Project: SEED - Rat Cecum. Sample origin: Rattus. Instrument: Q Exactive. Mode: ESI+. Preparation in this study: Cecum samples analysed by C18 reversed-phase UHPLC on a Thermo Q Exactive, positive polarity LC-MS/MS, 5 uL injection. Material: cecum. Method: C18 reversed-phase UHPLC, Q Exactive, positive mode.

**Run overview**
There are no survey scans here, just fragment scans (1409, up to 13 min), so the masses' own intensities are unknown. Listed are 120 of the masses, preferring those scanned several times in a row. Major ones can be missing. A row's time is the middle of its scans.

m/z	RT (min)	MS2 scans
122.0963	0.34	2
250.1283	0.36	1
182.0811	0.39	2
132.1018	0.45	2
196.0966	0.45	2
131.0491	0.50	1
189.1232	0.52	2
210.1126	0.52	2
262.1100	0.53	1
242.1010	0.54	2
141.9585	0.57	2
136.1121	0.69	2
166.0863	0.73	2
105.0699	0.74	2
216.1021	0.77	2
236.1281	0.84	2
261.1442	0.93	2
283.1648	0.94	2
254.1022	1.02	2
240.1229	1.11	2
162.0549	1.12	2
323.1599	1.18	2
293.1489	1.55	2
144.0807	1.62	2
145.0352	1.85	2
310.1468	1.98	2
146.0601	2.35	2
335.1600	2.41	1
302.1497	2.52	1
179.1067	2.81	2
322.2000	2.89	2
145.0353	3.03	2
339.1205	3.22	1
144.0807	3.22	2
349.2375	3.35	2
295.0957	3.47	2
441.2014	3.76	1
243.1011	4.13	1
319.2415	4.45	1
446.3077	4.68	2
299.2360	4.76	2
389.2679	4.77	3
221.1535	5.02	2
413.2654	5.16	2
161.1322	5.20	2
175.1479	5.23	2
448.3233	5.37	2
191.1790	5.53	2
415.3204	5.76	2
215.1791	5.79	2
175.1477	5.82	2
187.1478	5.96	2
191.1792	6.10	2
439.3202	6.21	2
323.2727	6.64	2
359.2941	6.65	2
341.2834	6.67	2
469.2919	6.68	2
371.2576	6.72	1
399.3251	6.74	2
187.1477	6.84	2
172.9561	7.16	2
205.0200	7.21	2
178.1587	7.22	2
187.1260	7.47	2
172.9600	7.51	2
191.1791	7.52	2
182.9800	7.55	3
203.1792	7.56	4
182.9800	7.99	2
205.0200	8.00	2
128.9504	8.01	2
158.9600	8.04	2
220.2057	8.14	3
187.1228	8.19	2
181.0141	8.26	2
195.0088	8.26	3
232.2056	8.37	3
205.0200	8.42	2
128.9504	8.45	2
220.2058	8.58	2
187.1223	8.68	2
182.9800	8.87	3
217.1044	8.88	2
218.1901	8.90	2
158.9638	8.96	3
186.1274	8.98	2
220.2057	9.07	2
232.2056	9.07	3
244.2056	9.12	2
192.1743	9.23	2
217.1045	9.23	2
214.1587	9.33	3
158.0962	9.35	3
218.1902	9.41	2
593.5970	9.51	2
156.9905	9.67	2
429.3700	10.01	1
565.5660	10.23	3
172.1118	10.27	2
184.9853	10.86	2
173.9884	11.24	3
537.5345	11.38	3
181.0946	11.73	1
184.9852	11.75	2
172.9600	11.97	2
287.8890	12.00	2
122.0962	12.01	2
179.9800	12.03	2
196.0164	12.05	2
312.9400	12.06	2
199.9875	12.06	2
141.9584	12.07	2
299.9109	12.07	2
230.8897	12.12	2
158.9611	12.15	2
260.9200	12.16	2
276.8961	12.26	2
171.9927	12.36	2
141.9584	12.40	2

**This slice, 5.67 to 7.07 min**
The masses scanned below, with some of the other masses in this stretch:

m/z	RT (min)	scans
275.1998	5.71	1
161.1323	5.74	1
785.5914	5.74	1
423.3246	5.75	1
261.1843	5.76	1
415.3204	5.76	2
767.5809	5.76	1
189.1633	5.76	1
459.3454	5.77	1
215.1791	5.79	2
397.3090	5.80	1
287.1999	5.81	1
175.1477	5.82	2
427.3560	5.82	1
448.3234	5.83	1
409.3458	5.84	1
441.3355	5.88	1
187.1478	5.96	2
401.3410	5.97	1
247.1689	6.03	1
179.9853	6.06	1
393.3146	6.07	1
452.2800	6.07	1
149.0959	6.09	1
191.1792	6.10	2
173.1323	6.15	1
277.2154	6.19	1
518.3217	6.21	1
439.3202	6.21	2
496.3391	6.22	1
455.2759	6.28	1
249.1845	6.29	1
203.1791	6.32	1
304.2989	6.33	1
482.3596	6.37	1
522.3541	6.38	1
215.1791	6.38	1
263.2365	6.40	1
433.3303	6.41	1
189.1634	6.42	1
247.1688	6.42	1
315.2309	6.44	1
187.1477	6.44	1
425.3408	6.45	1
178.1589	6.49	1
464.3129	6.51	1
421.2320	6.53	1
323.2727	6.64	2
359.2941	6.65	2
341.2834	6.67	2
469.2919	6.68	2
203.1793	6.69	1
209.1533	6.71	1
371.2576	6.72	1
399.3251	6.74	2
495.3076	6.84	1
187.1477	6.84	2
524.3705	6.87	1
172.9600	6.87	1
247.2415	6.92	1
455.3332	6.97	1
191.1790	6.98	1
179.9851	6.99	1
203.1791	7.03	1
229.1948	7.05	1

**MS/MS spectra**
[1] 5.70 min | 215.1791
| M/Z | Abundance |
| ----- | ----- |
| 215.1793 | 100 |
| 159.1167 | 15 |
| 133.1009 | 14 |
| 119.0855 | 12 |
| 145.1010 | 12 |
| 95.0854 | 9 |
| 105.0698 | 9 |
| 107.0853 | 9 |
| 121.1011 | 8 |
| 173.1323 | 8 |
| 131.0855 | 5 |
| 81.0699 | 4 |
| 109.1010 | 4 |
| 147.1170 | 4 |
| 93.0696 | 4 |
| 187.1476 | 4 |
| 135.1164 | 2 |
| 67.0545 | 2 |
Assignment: Composition C16H23+; not identified further.
Annotated peaks:
215.1793 = precursor
187.1476 = C14H19+ (C2H4 lost)
173.1323 = C13H17+ (C3H6 lost)
159.1167 = C12H15+ (C4H8 lost)
147.1170 = C11H15+ (C5H8 lost)
145.1010 = C11H13+ (C5H10 lost)
135.1164 = C10H15+ (C6H8 lost)
133.1009 = C10H13+ (C6H10 lost)
131.0855 = C10H11+ (C6H12 lost)
121.1011 = C9H13+ (C7H10 lost)
119.0855 = C9H11+ (C7H12 lost)
109.1010 = C8H13+
107.0853 = C8H11+
105.0698 = C8H9+
95.0854 = C7H11+
93.0696 = C7H9+
81.0699 = C6H9+
67.0545 = C5H7+

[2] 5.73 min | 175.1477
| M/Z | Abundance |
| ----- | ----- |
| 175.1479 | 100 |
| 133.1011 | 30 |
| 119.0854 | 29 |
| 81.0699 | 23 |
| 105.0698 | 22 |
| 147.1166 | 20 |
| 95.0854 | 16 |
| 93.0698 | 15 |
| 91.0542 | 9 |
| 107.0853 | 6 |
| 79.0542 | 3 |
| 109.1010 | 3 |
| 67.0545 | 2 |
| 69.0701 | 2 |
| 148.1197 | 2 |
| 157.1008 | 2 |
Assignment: Composition C13H19+; not identified further.
Annotated peaks:
175.1479 = precursor
147.1166 = C11H15+ (C2H4 lost)
133.1011 = C10H13+ (C3H6 lost)
119.0854 = C9H11+ (C4H8 lost)
109.1010 = C8H13+ (C5H6 lost)
107.0853 = C8H11+ (C5H8 lost)
105.0698 = C8H9+ (C5H10 lost)
95.0854 = C7H11+ (C6H8 lost)
93.0698 = C7H9+ (C6H10 lost)
91.0542 = C7H7+ (C6H12 lost)
81.0699 = C6H9+ (C7H10 lost)
79.0542 = C6H7+ (C7H12 lost)
69.0701 = C5H9+
67.0545 = C5H7+

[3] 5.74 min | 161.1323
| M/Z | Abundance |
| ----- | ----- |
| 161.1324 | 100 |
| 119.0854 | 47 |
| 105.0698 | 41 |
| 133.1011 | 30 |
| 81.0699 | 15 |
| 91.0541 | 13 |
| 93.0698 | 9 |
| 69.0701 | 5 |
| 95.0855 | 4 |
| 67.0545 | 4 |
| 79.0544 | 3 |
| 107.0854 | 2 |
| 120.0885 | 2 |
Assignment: Composition C12H17+; not identified further.
Annotated peaks:
161.1324 = precursor
133.1011 = C10H13+ (C2H4 lost)
119.0854 = C9H11+ (C3H6 lost)
107.0854 = C8H11+ (C4H6 lost)
105.0698 = C8H9+ (C4H8 lost)
95.0855 = C7H11+ (C5H6 lost)
93.0698 = C7H9+ (C5H8 lost)
91.0541 = C7H7+ (C5H10 lost)
81.0699 = C6H9+ (C6H8 lost)
79.0544 = C6H7+ (C6H10 lost)
69.0701 = C5H9+ (C7H8 lost)
67.0545 = C5H7+ (C7H10 lost)

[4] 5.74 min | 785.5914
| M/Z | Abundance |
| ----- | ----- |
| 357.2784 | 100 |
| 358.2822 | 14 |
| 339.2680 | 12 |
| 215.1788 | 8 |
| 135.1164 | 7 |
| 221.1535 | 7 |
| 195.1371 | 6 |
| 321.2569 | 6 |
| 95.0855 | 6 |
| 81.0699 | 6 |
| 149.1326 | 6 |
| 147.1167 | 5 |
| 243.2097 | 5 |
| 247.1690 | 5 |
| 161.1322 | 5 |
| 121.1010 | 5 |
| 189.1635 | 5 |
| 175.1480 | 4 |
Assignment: Composition C48H81O8+; not identified further.
Annotated peaks:
357.2784 = C24H37O2+
339.2680 = C24H35O+
321.2569 = C24H33+
247.1690 = C16H23O2+
243.2097 = C18H27+
221.1535 = C14H21O2+
215.1788 = C16H23+
195.1371 = C12H19O2+
189.1635 = C14H21+
175.1480 = C13H19+
161.1322 = C12H17+
149.1326 = C11H17+
147.1167 = C11H15+
135.1164 = C10H15+
121.1010 = C9H13+
95.0855 = C7H11+
81.0699 = C6H9+

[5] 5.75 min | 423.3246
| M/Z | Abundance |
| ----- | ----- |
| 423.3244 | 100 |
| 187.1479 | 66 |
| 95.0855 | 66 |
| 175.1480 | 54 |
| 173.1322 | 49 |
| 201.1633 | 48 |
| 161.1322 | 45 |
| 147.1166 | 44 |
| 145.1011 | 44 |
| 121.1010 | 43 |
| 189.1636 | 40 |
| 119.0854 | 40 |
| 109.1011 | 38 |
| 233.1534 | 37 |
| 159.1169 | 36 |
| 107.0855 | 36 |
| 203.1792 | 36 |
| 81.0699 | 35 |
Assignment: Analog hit: Ursolic acid | CC1CCC2(C(=O)O)CCC3(C)C(=CCC4C5(C)CCC(O)C(C)(C)C5CCC43C)C2C1C | [M+H-H2O]+ | delta -16.0313 | -CH4. Ion formula C29H43O2+. The scaffold is a hypothesis.
Annotated peaks:
423.3244 = precursor
233.1534 = C15H21O2+
203.1792 = C15H23+
201.1633 = C15H21+
189.1636 = C14H21+
187.1479 = C14H19+
175.1480 = C13H19+
173.1322 = C13H17+
161.1322 = C12H17+
159.1169 = C12H15+
147.1166 = C11H15+
145.1011 = C11H13+
121.1010 = C9H13+
119.0854 = C9H11+
109.1011 = C8H13+
107.0855 = C8H11+
95.0855 = C7H11+
81.0699 = C6H9+

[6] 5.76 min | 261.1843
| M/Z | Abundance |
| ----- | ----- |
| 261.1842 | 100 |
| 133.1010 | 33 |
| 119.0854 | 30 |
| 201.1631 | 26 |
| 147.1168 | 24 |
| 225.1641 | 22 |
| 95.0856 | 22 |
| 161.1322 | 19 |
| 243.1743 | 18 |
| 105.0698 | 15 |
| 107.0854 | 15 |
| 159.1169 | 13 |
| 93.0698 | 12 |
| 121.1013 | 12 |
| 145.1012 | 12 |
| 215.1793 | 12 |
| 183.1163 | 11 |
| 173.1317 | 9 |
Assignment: Composition C17H25O2+; not identified further. May be an in-source fragment.
Annotated peaks:
261.1842 = precursor
243.1743 = C17H23O+ (H2O lost)
225.1641 = C17H21+ (2 H2O lost)
215.1793 = C16H23+ (CH2O2 lost)
201.1631 = C15H21+ (C2H4O2 lost)
183.1163 = C14H15+
173.1317 = C13H17+ (C4H8O2 lost)
161.1322 = C12H17+
159.1169 = C12H15+
147.1168 = C11H15+
145.1012 = C11H13+
133.1010 = C10H13+
121.1013 = C9H13+
119.0854 = C9H11+
107.0854 = C8H11+
105.0698 = C8H9+
95.0856 = C7H11+
93.0698 = C7H9+

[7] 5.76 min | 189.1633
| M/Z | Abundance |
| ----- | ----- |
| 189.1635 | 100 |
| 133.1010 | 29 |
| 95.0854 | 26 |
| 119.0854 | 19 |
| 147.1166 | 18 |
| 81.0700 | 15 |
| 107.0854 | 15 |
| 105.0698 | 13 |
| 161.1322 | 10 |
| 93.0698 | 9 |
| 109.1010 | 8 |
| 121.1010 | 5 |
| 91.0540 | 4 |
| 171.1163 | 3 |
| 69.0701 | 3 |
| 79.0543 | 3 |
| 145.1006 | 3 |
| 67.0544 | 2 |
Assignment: Composition C14H21+; not identified further.
Annotated peaks:
189.1635 = precursor
161.1322 = C12H17+ (C2H4 lost)
147.1166 = C11H15+ (C3H6 lost)
145.1006 = C11H13+ (C3H8 lost)
133.1010 = C10H13+ (C4H8 lost)
121.1010 = C9H13+ (C5H8 lost)
119.0854 = C9H11+ (C5H10 lost)
109.1010 = C8H13+ (C6H8 lost)
107.0854 = C8H11+ (C6H10 lost)
105.0698 = C8H9+ (C6H12 lost)
95.0854 = C7H11+ (C7H10 lost)
93.0698 = C7H9+ (C7H12 lost)
91.0540 = C7H7+ (C7H14 lost)
81.0700 = C6H9+
79.0543 = C6H7+
69.0701 = C5H9+
67.0544 = C5H7+

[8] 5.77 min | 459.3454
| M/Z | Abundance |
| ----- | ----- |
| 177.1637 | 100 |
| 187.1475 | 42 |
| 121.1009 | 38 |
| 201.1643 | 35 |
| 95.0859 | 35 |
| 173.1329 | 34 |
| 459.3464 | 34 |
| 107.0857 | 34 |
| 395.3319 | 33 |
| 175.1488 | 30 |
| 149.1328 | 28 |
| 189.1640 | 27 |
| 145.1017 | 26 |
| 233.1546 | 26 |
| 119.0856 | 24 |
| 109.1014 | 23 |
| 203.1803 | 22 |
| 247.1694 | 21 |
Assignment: Ion C29H47O4+, likely [M+H]+ of C29H46O4; structure open. Likely class: Prenol lipids.
Annotated peaks:
459.3464 = precursor
395.3319 = C28H43O+ (CH2O2 + H2O lost)
247.1694 = C16H23O2+
201.1643 = C15H21+
189.1640 = C14H21+
187.1475 = C14H19+
177.1637 = C13H21+
175.1488 = C13H19+
173.1329 = C13H17+
149.1328 = C11H17+
145.1017 = C11H13+
121.1009 = C9H13+
119.0856 = C9H11+
109.1014 = C8H13+
107.0857 = C8H11+
95.0859 = C7H11+

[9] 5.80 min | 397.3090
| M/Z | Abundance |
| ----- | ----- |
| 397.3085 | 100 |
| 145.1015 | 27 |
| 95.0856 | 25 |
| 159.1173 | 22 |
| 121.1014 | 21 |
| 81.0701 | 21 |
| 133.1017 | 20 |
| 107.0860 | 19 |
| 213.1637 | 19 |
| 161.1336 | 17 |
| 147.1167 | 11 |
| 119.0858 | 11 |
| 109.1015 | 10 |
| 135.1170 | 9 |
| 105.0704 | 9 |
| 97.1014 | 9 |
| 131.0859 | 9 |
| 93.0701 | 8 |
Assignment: Composition C27H41O2+; not identified further. Likely class: Steroids and steroid derivatives.
Annotated peaks:
397.3085 = precursor
213.1637 = C16H21+
159.1173 = C12H15+
147.1167 = C11H15+
145.1015 = C11H13+
135.1170 = C10H15+
133.1017 = C10H13+
131.0859 = C10H11+
121.1014 = C9H13+
119.0858 = C9H11+
109.1015 = C8H13+
107.0860 = C8H11+
105.0704 = C8H9+
97.1014 = C7H13+
95.0856 = C7H11+
93.0701 = C7H9+
81.0701 = C6H9+

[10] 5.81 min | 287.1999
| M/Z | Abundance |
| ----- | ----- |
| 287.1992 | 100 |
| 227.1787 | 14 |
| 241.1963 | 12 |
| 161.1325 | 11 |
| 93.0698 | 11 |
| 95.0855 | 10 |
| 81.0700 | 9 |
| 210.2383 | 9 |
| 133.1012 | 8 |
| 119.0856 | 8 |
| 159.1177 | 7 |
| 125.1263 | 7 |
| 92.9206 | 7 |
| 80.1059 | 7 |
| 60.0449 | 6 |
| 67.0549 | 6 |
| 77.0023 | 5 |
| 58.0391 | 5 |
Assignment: Composition C19H27O2+; not identified further.
Annotated peaks:
287.1992 = precursor
227.1787 = C17H23+ (C2H4O2 lost)
161.1325 = C12H17+
133.1012 = C10H13+
119.0856 = C9H11+
95.0855 = C7H11+
93.0698 = C7H9+
81.0700 = C6H9+
67.0549 = C5H7+
Structure candidates for C19H26O2 [M+H]+, most likely first:
CC12CCC3C(C4CC4C4=CCCCC43C)C1COC2=O (0.04)
CC1=CC2=CCC3C4COC(=O)C4(C)CCC3C2(C)CC1 (0.03)
CC1=C2C=CCCC2(C)C2CCC3(C)C(=O)OCC3C2C1 (0.03)
CC(C=CC1=C(C)CCCC1C)=CC=CC(C)=CC(=O)O (0.03)
other (0.87)

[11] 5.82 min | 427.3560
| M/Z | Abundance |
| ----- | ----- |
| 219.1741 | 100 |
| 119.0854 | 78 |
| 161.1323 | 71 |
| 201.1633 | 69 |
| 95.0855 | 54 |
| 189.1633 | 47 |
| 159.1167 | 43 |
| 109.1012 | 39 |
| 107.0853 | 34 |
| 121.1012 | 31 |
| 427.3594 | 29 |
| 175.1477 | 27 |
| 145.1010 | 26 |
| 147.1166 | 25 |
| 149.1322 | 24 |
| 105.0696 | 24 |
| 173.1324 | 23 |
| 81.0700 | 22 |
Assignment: Composition C29H47O2+; not identified further. Likely class: Prenol lipids.
Annotated peaks:
427.3594 = precursor
219.1741 = C15H23O+
201.1633 = C15H21+
189.1633 = C14H21+
175.1477 = C13H19+
173.1324 = C13H17+
161.1323 = C12H17+
159.1167 = C12H15+
149.1322 = C11H17+
147.1166 = C11H15+
145.1010 = C11H13+
121.1012 = C9H13+
119.0854 = C9H11+
109.1012 = C8H13+
107.0853 = C8H11+
105.0696 = C8H9+
95.0855 = C7H11+
81.0700 = C6H9+

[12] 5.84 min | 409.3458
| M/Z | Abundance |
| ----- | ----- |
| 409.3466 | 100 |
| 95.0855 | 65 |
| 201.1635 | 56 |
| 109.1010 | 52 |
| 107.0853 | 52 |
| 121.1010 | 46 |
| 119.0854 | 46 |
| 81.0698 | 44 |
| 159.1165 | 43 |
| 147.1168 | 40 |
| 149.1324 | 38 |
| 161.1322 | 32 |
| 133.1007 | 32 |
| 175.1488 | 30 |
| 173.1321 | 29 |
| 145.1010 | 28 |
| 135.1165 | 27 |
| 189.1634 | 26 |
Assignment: Composition C29H45O+; not identified further.
Annotated peaks:
409.3466 = precursor
201.1635 = C15H21+
189.1634 = C14H21+
175.1488 = C13H19+
173.1321 = C13H17+
161.1322 = C12H17+
159.1165 = C12H15+
149.1324 = C11H17+
147.1168 = C11H15+
145.1010 = C11H13+
135.1165 = C10H15+
133.1007 = C10H13+
121.1010 = C9H13+
119.0854 = C9H11+
109.1010 = C8H13+
107.0853 = C8H11+
95.0855 = C7H11+
81.0698 = C6H9+

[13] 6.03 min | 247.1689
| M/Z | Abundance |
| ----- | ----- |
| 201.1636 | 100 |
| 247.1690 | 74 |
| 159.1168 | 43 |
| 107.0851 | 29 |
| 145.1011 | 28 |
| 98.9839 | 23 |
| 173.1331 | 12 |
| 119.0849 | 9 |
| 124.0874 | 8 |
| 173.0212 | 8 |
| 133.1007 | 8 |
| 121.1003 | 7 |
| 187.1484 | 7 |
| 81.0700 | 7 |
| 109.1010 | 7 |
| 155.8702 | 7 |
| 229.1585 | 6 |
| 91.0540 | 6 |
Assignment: Composition C16H23O2+; not identified further.
Annotated peaks:
247.1690 = precursor
229.1585 = C16H21O+ (H2O lost)
201.1636 = C15H21+ (CH2O2 lost)
187.1484 = C14H19+ (C2H4O2 lost)
173.1331 = C13H17+ (C3H6O2 lost)
159.1168 = C12H15+ (C4H8O2 lost)
145.1011 = C11H13+
133.1007 = C10H13+
121.1003 = C9H13+
119.0849 = C9H11+
109.1010 = C8H13+
107.0851 = C8H11+
91.0540 = C7H7+
81.0700 = C6H9+
Structure candidates for C16H22O2 [M+H]+, most likely first:
C=C1CCCC2(C)CC3OC(=O)C4(CC4)C3CC12 (0.18)
CC1=C2C3OC(=O)C(C)(C)C3CCC2(C)C=CC1 (0.03)
other (0.79)

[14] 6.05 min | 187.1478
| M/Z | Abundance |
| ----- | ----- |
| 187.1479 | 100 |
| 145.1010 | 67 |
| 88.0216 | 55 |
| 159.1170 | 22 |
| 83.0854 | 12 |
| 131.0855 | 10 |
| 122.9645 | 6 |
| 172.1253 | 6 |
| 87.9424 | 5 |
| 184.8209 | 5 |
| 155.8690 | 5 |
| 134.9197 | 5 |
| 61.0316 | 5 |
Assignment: Composition C14H19+; not identified further.
Annotated peaks:
187.1479 = precursor
159.1170 = C12H15+ (C2H4 lost)
145.1010 = C11H13+ (C3H6 lost)
131.0855 = C10H11+ (C4H8 lost)
83.0854 = C6H11+

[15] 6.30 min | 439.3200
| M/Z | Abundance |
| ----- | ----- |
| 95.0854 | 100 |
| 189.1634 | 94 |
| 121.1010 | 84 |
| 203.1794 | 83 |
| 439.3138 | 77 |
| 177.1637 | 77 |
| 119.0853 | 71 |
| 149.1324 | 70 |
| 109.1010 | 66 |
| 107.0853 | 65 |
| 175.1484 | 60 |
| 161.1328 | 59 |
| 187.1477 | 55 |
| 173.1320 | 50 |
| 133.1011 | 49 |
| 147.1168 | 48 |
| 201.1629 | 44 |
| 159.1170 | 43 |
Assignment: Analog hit: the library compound | CC(=CCCC(C)C1CCC2(C)C3=CCC4C(C)(C)C(=O)CCC4(C)C3CCC12C)C(=O)O | [M+H]+ | delta -16.0313 | -CH4. Formula C29H42O3, [M+H]+. The link is tentative.
Annotated peaks:
203.1794 = C15H23+
201.1629 = C15H21+
189.1634 = C14H21+
187.1477 = C14H19+
175.1484 = C13H19+
173.1320 = C13H17+
161.1328 = C12H17+
159.1170 = C12H15+
149.1324 = C11H17+
147.1168 = C11H15+
133.1011 = C10H13+
121.1010 = C9H13+
119.0853 = C9H11+
109.1010 = C8H13+
107.0853 = C8H11+
95.0854 = C7H11+

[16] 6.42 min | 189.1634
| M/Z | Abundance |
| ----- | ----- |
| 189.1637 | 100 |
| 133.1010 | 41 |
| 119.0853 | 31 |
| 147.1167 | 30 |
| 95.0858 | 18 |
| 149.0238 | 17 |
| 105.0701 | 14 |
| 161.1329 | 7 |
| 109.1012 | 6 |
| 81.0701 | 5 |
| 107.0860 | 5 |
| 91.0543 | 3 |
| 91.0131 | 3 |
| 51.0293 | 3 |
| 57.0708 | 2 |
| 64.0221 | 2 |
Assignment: Composition C14H21+; not identified further.
Annotated peaks:
189.1637 = precursor
161.1329 = C12H17+ (C2H4 lost)
147.1167 = C11H15+ (C3H6 lost)
133.1010 = C10H13+ (C4H8 lost)
119.0853 = C9H11+ (C5H10 lost)
109.1012 = C8H13+ (C6H8 lost)
107.0860 = C8H11+ (C6H10 lost)
105.0701 = C8H9+ (C6H12 lost)
95.0858 = C7H11+ (C7H10 lost)
91.0543 = C7H7+ (C7H14 lost)
81.0701 = C6H9+
57.0708 = C4H9+

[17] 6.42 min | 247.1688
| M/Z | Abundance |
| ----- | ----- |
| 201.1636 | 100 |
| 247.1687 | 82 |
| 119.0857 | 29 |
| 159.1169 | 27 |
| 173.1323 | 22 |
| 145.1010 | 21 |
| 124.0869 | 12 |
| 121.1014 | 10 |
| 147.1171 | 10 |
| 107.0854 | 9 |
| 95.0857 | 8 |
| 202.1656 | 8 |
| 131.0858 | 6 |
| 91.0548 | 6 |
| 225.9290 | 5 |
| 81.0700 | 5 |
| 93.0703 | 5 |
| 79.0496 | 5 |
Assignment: Composition C16H23O2+; not identified further.
Annotated peaks:
247.1687 = precursor
201.1636 = C15H21+ (CH2O2 lost)
173.1323 = C13H17+ (C3H6O2 lost)
159.1169 = C12H15+ (C4H8O2 lost)
147.1171 = C11H15+
145.1010 = C11H13+
131.0858 = C10H11+
121.1014 = C9H13+
119.0857 = C9H11+
107.0854 = C8H11+
95.0857 = C7H11+
93.0703 = C7H9+
91.0548 = C7H7+
81.0700 = C6H9+
Structure candidates for C16H22O2 [M+H]+, most likely first:
C=C1CCCC2(C)CC3OC(=O)C4(CC4)C3CC12 (0.19)
CC1=C2C3OC(=O)C(C)(C)C3CCC2(C)C=CC1 (0.03)
other (0.78)

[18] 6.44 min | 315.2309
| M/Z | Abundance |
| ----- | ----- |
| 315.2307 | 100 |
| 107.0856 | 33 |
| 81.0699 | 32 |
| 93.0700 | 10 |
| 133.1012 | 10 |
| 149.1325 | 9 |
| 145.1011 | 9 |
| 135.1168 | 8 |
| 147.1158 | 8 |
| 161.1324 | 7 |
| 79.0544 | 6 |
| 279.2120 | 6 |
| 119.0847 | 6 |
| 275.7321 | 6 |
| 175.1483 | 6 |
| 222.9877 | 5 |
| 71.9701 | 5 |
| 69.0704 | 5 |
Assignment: Composition C21H31O2+; not identified further. Likely class: Steroids and steroid derivatives.
Annotated peaks:
315.2307 = precursor
175.1483 = C13H19+
161.1324 = C12H17+
149.1325 = C11H17+
147.1158 = C11H15+
145.1011 = C11H13+
135.1168 = C10H15+
133.1012 = C10H13+
119.0847 = C9H11+
107.0856 = C8H11+
93.0700 = C7H9+
81.0699 = C6H9+
79.0544 = C6H7+
69.0704 = C5H9+

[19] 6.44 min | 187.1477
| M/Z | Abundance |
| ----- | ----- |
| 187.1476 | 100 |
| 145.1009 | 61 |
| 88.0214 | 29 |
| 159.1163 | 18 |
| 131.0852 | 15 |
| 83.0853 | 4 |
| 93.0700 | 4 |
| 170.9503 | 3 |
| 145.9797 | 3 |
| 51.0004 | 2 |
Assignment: Composition C14H19+; not identified further.
Annotated peaks:
187.1476 = precursor
159.1163 = C12H15+ (C2H4 lost)
145.1009 = C11H13+ (C3H6 lost)
131.0852 = C10H11+ (C4H8 lost)
93.0700 = C7H9+ (C7H10 lost)
83.0853 = C6H11+

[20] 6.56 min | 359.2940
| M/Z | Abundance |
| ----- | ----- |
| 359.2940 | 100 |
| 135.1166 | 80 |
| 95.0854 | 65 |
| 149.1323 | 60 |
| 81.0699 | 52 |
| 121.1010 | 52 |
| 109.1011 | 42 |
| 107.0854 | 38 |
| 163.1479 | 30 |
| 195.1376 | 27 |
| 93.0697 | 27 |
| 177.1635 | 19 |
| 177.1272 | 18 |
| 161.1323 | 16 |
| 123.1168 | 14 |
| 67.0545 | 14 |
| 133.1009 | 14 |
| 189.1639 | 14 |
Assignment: C24H40O3, seen as [M+H-H2O]+. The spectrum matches Lithocholic acid, C1CC2CC(O)CCC2(C)C2CCC3(C)C(C(C)CCC(=O)O)CCC3C12 (MSI level 2).
Annotated peaks:
359.2940 = precursor
195.1376 = C12H19O2+
189.1639 = C14H21+
177.1635 = C13H21+
177.1272 = C12H17O+
163.1479 = C12H19+
161.1323 = C12H17+
149.1323 = C11H17+
135.1166 = C10H15+
133.1009 = C10H13+
123.1168 = C9H15+
121.1010 = C9H13+
109.1011 = C8H13+
107.0854 = C8H11+
95.0854 = C7H11+
93.0697 = C7H9+
81.0699 = C6H9+
67.0545 = C5H7+

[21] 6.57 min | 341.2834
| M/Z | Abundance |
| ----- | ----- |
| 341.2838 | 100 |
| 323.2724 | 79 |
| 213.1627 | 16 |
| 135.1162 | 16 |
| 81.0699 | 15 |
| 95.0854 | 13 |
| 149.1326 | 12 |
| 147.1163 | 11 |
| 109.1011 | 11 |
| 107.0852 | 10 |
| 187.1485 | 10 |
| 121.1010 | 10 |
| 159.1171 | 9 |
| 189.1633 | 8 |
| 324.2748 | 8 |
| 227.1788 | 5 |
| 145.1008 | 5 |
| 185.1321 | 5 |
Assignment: Composition C24H37O+; not identified further. Likely class: Steroids and steroid derivatives.
Annotated peaks:
341.2838 = precursor
323.2724 = C24H35+ (H2O lost)
227.1788 = C17H23+
213.1627 = C16H21+
189.1633 = C14H21+
187.1485 = C14H19+
185.1321 = C14H17+
159.1171 = C12H15+
149.1326 = C11H17+
147.1163 = C11H15+
145.1008 = C11H13+
135.1162 = C10H15+
121.1010 = C9H13+
109.1011 = C8H13+
107.0852 = C8H11+
95.0854 = C7H11+
81.0699 = C6H9+
Structure candidates, most likely first:
CC(CCC=O)C1CCC2C3CCC4CC(O)CCC4(C)C3=CCC12C as [M+H-H2O]+ (0.04)
CC(=O)CCCC1CCC2C3CC=C4CC(O)CCC4(C)C3CCC12C as [M+H-H2O]+ (0.03)
Lithocholic acid, CC(CCC(=O)O)C1CCC2C3CCC4CC(O)CCC4(C)C3CCC12C as [M+H-2H2O]+ (0.03)
other (0.90)

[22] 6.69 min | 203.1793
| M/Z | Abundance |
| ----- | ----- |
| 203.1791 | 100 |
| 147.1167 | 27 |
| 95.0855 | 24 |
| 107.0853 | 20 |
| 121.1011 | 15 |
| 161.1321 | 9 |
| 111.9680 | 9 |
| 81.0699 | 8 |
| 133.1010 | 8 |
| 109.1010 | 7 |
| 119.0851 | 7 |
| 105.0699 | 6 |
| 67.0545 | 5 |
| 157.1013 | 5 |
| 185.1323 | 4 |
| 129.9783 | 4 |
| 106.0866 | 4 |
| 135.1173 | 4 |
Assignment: Composition C15H23+; not identified further.
Annotated peaks:
203.1791 = precursor
161.1321 = C12H17+ (C3H6 lost)
147.1167 = C11H15+ (C4H8 lost)
135.1173 = C10H15+ (C5H8 lost)
133.1010 = C10H13+ (C5H10 lost)
121.1011 = C9H13+ (C6H10 lost)
119.0851 = C9H11+ (C6H12 lost)
109.1010 = C8H13+ (C7H10 lost)
107.0853 = C8H11+ (C7H12 lost)
105.0699 = C8H9+ (C7H14 lost)
95.0855 = C7H11+
81.0699 = C6H9+
67.0545 = C5H7+

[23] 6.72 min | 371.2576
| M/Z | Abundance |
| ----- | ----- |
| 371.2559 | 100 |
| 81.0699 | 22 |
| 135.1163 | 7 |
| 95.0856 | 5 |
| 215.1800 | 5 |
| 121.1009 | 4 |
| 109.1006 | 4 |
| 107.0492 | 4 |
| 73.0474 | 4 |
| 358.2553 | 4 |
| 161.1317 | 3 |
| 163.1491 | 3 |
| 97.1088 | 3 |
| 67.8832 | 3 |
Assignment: Composition C24H35O3+; not identified further.
Annotated peaks:
371.2559 = precursor
215.1800 = C16H23+
161.1317 = C12H17+
135.1163 = C10H15+
121.1009 = C9H13+
109.1006 = C8H13+
107.0492 = C7H7O+
95.0856 = C7H11+
81.0699 = C6H9+

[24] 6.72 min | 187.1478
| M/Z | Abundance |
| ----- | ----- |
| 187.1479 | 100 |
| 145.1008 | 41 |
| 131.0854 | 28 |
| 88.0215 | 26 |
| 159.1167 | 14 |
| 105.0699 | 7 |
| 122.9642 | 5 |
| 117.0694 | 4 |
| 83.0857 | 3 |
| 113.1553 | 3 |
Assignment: Composition C14H19+; not identified further.
Annotated peaks:
187.1479 = precursor
159.1167 = C12H15+ (C2H4 lost)
145.1008 = C11H13+ (C3H6 lost)
131.0854 = C10H11+ (C4H8 lost)
117.0694 = C9H9+ (C5H10 lost)
105.0699 = C8H9+ (C6H10 lost)
83.0857 = C6H11+

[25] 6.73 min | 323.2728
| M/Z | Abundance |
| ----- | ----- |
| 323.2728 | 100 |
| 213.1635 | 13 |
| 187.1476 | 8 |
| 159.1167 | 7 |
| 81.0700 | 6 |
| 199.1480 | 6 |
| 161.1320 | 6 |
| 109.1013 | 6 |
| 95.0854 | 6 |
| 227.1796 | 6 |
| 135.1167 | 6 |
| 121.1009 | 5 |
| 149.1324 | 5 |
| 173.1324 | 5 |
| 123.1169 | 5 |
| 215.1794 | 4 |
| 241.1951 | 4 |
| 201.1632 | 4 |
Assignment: Composition C24H35+; not identified further.
Annotated peaks:
323.2728 = precursor
241.1951 = C18H25+ (C6H10 lost)
227.1796 = C17H23+ (C7H12 lost)
215.1794 = C16H23+
213.1635 = C16H21+
201.1632 = C15H21+
199.1480 = C15H19+
187.1476 = C14H19+
173.1324 = C13H17+
161.1320 = C12H17+
159.1167 = C12H15+
149.1324 = C11H17+
135.1167 = C10H15+
123.1169 = C9H15+
121.1009 = C9H13+
109.1013 = C8H13+
95.0854 = C7H11+
81.0700 = C6H9+

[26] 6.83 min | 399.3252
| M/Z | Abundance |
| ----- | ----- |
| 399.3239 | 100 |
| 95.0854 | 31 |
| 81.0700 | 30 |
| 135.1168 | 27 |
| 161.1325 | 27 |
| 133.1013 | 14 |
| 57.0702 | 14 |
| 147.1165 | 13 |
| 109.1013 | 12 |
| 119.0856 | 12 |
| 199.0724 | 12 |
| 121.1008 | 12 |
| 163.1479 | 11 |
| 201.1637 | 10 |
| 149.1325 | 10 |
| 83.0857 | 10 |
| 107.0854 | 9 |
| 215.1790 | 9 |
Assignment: Composition C27H43O2+; not identified further. Likely class: Steroids and steroid derivatives.
Annotated peaks:
399.3239 = precursor
215.1790 = C16H23+
201.1637 = C15H21+
163.1479 = C12H19+
161.1325 = C12H17+
149.1325 = C11H17+
147.1165 = C11H15+
135.1168 = C10H15+
133.1013 = C10H13+
121.1008 = C9H13+
119.0856 = C9H11+
109.1013 = C8H13+
107.0854 = C8H11+
95.0854 = C7H11+
83.0857 = C6H11+
81.0700 = C6H9+
57.0702 = C4H9+
Structure candidates, most likely first:
3-hydroxy-5-cholestenoic acid, CC(CCCC(C)C1CCC2C3CC=C4CC(O)CCC4(C)C3CCC12C)C(=O)O as [M+H-H2O]+ (0.07)
3beta,7beta-Dihydroxy-5beta-cholestan-26-oic acid, CC(CCCC(C)C1CCC2C3C(O)CC4CC(O)CCC4(C)C3CCC12C)C(=O)O as [M+H-2H2O]+ (0.06)
other (0.87)

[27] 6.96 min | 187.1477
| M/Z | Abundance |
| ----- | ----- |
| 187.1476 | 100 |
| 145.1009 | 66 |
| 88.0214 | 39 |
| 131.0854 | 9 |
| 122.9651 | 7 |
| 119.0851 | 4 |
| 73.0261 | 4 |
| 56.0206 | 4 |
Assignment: Composition C14H19+; not identified further.
Annotated peaks:
187.1476 = precursor
145.1009 = C11H13+ (C3H6 lost)
131.0854 = C10H11+ (C4H8 lost)
119.0851 = C9H11+ (C5H8 lost)

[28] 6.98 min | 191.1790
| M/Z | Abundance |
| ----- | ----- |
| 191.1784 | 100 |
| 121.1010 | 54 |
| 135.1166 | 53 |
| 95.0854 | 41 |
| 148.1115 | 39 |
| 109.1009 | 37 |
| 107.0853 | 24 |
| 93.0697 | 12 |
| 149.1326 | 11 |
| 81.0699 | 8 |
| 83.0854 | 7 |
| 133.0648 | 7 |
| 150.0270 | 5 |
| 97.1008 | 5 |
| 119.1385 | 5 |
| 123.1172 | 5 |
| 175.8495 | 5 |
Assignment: Composition C14H23+; not identified further.
Annotated peaks:
191.1784 = precursor
149.1326 = C11H17+ (C3H6 lost)
135.1166 = C10H15+ (C4H8 lost)
123.1172 = C9H15+ (C5H8 lost)
121.1010 = C9H13+ (C5H10 lost)
109.1009 = C8H13+ (C6H10 lost)
107.0853 = C8H11+ (C6H12 lost)
97.1008 = C7H13+ (C7H10 lost)
95.0854 = C7H11+ (C7H12 lost)
93.0697 = C7H9+ (C7H14 lost)
83.0854 = C6H11+
81.0699 = C6H9+

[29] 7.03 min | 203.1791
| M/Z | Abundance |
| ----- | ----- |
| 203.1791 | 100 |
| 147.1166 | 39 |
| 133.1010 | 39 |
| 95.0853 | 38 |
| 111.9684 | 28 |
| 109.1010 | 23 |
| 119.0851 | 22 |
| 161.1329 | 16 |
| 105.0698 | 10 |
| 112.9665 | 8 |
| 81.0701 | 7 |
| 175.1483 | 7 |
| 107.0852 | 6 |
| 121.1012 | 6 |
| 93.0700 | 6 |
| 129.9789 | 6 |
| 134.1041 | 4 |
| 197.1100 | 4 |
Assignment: Composition C15H23+; not identified further.
Annotated peaks:
203.1791 = precursor
175.1483 = C13H19+ (C2H4 lost)
161.1329 = C12H17+ (C3H6 lost)
147.1166 = C11H15+ (C4H8 lost)
133.1010 = C10H13+ (C5H10 lost)
121.1012 = C9H13+ (C6H10 lost)
119.0851 = C9H11+ (C6H12 lost)
109.1010 = C8H13+ (C7H10 lost)
107.0852 = C8H11+ (C7H12 lost)
105.0698 = C8H9+ (C7H14 lost)
95.0853 = C7H11+
93.0700 = C7H9+
81.0701 = C6H9+

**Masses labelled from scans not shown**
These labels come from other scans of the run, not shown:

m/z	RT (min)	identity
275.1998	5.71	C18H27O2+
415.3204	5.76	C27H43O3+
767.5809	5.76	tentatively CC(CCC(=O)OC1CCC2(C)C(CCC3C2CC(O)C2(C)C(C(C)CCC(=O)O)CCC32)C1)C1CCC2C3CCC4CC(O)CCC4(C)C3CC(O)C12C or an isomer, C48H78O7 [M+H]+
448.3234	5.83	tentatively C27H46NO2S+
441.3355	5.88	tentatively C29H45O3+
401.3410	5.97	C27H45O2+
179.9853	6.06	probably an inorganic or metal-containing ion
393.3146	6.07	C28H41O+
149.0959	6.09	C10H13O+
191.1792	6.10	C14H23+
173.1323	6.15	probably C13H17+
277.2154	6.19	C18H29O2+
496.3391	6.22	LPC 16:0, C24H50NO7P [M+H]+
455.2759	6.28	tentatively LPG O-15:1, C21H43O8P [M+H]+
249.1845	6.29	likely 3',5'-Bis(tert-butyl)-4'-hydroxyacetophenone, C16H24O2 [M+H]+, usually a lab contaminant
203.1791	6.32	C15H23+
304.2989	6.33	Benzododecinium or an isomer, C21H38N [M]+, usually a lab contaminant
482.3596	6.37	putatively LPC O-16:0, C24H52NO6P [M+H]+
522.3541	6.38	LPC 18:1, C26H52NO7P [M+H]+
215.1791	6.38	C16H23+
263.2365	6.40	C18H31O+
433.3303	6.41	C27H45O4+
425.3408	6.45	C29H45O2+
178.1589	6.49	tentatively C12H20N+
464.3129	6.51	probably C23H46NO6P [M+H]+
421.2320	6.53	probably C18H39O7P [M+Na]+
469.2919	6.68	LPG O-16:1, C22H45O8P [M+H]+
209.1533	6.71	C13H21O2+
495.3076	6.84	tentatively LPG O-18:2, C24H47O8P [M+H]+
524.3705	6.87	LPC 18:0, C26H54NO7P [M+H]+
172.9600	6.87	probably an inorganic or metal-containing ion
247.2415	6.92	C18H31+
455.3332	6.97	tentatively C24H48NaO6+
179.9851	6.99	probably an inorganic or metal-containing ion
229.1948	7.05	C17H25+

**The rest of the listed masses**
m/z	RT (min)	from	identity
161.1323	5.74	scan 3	C12H17+
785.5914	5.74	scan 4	C48H81O8+
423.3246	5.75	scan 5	C29H43O2+
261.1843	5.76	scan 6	C17H25O2+
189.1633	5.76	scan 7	C14H21+
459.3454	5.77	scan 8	probably C29H46O4 [M+H]+
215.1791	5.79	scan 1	C16H23+
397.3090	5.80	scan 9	C27H41O2+
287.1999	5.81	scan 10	C19H27O2+
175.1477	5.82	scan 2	C13H19+
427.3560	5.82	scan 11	C29H47O2+
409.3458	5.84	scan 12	C29H45O+
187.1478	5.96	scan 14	C14H19+
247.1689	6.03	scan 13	C16H23O2+
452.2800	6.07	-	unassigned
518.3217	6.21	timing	probably [M+Na]+ of the molecule that gives 496.3391 (LPC 16:0)
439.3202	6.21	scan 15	probably C29H42O3 [M+H]+
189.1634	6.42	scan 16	C14H21+
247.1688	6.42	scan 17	C16H23O2+
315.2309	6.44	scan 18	C21H31O2+
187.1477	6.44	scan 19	C14H19+
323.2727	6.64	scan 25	C24H35+
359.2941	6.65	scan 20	putatively Lithocholic acid, C24H40O3 [M+H-H2O]+
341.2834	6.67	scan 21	C24H37O+
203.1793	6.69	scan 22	C15H23+
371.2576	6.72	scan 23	C24H35O3+
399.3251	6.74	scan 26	C27H43O2+
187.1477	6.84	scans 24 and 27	C14H19+
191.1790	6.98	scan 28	C14H23+
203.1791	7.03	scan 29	C15H23+

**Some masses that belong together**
- At 6.22 min, 2 masses probably come from one molecule, LPC 16:0 (C24H50NO7P): 496.3391 [M+H]+ and 518.3217 [M+Na]+.